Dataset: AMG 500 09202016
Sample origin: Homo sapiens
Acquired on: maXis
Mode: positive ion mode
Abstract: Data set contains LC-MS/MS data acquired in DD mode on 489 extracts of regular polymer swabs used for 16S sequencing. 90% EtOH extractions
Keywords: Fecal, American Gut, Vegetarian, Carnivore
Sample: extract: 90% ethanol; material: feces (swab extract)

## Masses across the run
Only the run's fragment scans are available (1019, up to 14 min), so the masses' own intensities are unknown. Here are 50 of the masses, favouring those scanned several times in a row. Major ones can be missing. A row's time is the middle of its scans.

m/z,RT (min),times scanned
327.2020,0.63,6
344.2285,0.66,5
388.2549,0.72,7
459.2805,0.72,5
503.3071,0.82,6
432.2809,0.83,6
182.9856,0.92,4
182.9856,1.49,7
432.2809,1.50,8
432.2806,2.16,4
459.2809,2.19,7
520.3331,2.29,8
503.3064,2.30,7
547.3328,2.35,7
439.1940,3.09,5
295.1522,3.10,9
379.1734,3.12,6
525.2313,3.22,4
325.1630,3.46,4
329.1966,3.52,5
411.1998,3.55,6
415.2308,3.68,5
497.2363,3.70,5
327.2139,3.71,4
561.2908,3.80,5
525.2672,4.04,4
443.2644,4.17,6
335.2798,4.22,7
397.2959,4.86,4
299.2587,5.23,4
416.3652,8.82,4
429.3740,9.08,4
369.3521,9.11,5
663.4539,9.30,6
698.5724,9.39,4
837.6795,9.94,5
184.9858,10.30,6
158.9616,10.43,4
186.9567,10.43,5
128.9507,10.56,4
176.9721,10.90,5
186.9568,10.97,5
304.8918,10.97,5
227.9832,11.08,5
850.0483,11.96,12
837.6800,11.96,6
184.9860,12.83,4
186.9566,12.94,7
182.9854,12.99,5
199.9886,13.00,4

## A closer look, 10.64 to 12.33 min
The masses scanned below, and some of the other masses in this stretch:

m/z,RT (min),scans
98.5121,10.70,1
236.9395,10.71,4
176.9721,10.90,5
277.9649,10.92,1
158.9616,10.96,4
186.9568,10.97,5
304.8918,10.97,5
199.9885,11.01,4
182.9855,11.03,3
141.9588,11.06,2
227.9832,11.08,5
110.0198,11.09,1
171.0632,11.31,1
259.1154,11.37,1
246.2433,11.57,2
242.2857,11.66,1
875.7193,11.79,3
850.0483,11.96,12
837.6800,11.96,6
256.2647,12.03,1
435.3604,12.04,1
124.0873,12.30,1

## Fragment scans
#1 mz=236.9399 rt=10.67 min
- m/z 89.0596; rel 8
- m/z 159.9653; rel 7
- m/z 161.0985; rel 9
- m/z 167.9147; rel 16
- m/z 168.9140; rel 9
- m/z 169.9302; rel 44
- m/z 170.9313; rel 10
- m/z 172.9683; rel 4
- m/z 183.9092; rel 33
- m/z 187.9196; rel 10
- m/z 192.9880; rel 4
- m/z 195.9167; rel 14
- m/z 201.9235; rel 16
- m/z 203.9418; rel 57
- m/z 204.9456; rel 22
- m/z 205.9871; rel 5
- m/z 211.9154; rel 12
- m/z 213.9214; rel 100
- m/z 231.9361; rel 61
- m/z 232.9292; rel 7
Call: Reads as inorganic or metal-containing ion. (p = 0.80)

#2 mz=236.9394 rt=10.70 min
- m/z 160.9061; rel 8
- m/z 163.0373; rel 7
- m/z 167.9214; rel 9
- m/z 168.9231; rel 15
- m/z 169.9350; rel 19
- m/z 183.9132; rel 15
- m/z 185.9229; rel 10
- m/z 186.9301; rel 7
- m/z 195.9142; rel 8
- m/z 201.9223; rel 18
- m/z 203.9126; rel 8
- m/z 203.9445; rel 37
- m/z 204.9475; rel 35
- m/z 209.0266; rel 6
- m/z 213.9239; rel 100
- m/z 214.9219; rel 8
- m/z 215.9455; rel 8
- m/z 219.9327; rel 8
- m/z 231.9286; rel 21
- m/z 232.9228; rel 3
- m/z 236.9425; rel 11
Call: Reads as inorganic or metal-containing ion. A better scan would help confirm this. (p = 0.78)

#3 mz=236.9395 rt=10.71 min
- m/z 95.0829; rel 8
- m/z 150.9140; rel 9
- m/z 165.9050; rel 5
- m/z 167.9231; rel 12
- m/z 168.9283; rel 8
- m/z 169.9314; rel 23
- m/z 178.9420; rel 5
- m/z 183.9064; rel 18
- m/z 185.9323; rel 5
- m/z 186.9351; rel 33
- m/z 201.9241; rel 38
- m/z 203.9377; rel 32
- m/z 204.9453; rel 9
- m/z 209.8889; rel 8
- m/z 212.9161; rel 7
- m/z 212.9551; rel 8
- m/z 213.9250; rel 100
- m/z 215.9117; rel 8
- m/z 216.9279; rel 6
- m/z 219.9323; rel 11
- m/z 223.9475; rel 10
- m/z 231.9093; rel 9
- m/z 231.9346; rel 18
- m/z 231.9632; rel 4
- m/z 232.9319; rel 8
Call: Reads as inorganic or metal-containing ion. A better scan would help confirm this. (p = 0.78)

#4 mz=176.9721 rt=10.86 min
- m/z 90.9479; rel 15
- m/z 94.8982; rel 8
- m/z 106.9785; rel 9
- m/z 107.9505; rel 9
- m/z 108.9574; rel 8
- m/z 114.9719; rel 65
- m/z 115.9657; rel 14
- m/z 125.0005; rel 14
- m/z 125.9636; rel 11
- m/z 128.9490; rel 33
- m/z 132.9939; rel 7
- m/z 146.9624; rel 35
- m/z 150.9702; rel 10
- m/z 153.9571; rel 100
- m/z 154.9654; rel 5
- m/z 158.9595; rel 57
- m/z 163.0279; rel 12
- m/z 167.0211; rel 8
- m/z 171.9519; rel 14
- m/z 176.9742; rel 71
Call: Reads as inorganic or metal-containing ion. (p = 0.80)

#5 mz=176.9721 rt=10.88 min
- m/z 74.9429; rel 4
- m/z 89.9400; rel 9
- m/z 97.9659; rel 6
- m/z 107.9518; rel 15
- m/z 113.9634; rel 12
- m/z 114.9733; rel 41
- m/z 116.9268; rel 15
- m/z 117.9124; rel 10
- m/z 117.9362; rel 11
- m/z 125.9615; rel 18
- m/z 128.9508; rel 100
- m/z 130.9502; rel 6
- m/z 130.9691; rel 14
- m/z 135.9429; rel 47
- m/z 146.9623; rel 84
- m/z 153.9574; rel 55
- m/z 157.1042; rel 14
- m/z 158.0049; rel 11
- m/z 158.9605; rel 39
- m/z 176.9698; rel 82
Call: Reads as inorganic or metal-containing ion. (p = 0.80)

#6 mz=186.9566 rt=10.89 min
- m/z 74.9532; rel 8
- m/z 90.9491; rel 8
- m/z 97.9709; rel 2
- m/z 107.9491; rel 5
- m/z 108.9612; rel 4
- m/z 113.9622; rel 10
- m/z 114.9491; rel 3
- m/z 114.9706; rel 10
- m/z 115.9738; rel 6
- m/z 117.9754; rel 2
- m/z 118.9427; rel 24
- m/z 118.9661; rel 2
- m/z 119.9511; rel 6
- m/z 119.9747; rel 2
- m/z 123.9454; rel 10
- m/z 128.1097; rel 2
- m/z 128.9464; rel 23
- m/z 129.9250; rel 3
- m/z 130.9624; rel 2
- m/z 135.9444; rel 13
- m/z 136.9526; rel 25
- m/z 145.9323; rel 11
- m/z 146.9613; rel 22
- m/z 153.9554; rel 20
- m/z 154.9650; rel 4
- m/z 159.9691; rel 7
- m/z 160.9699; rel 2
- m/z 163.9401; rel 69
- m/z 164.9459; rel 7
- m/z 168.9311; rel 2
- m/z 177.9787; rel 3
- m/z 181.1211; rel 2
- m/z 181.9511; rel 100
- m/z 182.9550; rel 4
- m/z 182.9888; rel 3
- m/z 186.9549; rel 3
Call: Reads as inorganic or metal-containing ion. (p = 0.80)

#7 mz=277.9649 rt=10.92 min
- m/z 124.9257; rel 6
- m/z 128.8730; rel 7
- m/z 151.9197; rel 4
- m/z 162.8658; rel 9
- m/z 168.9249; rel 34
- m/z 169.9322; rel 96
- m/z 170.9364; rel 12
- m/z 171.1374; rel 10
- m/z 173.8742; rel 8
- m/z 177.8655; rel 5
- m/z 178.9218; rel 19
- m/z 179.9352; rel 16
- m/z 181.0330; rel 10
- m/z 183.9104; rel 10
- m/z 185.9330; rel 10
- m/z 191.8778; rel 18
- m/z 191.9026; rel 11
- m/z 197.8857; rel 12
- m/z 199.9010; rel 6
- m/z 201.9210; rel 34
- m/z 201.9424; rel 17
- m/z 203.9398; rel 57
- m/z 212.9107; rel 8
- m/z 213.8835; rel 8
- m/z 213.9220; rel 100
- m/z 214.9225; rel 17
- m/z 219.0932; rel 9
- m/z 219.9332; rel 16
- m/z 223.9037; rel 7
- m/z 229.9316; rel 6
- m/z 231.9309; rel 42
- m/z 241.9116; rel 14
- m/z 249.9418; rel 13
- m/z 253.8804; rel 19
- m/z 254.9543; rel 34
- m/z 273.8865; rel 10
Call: Reads as inorganic or metal-containing ion. (p = 0.80)

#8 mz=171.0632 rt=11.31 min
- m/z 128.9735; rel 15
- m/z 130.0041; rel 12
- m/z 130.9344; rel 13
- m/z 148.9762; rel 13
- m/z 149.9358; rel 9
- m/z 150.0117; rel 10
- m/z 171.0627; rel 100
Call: Tentative composition C6H12NaO4+. Another ion of the same compound would help confirm this.

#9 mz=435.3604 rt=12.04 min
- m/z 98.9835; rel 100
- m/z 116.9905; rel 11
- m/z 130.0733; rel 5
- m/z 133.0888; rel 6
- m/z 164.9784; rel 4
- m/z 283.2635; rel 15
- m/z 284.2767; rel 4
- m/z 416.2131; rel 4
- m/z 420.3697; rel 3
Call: [M+H]+ of C24H51O4P; best candidate, uncertain: Tris(2-ethylhexyl)phosphate, CCCCC(CC)COP(=O)(OCC(CC)CCCC)OCC(CC)CCCC. (p = 0.61). Likely class: Organic phosphoric acids and derivatives.
Peaks:
98.9835: H4O4P+
Ranked candidates for C24H51O4P [M+H]+:
Tris(2-ethylhexyl)phosphate, CCCCC(CC)COP(=O)(OCC(CC)CCCC)OCC(CC)CCCC: 0.61
didodecyl hydrogen phosphate, CCCCCCCCCCCCOP(=O)(O)OCCCCCCCCCCCC: 0.03
trioctyl phosphate, CCCCCCCCOP(=O)(OCCCCCCCC)OCCCCCCCC: 0.03
not listed: 0.33

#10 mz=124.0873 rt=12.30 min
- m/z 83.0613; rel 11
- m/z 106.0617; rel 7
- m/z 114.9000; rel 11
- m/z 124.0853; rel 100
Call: Ion formula C6H10N3+; adduct and structure open. A better scan would help confirm this.

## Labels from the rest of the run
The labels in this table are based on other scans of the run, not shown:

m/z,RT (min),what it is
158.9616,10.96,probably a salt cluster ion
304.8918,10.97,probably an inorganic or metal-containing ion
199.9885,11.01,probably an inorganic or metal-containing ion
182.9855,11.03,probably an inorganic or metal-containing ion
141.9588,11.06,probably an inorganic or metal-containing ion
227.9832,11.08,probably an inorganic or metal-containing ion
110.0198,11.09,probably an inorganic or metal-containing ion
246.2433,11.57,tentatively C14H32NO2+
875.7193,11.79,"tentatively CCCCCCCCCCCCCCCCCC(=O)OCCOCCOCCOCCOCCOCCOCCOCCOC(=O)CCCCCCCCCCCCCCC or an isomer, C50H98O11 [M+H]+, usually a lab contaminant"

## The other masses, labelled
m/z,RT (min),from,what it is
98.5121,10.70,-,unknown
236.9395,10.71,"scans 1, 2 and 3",probably an inorganic or metal-containing ion
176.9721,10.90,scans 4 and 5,probably an inorganic or metal-containing ion
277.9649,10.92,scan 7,probably an inorganic or metal-containing ion
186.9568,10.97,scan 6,probably an inorganic or metal-containing ion
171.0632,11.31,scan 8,tentatively C6H12NaO4+
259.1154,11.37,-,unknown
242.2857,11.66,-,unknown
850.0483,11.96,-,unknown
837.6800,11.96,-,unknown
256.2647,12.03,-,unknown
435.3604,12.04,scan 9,"tentatively Tris(2-ethylhexyl)phosphate, C24H51O4P [M+H]+, usually a lab contaminant"
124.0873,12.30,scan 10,probably C6H10N3+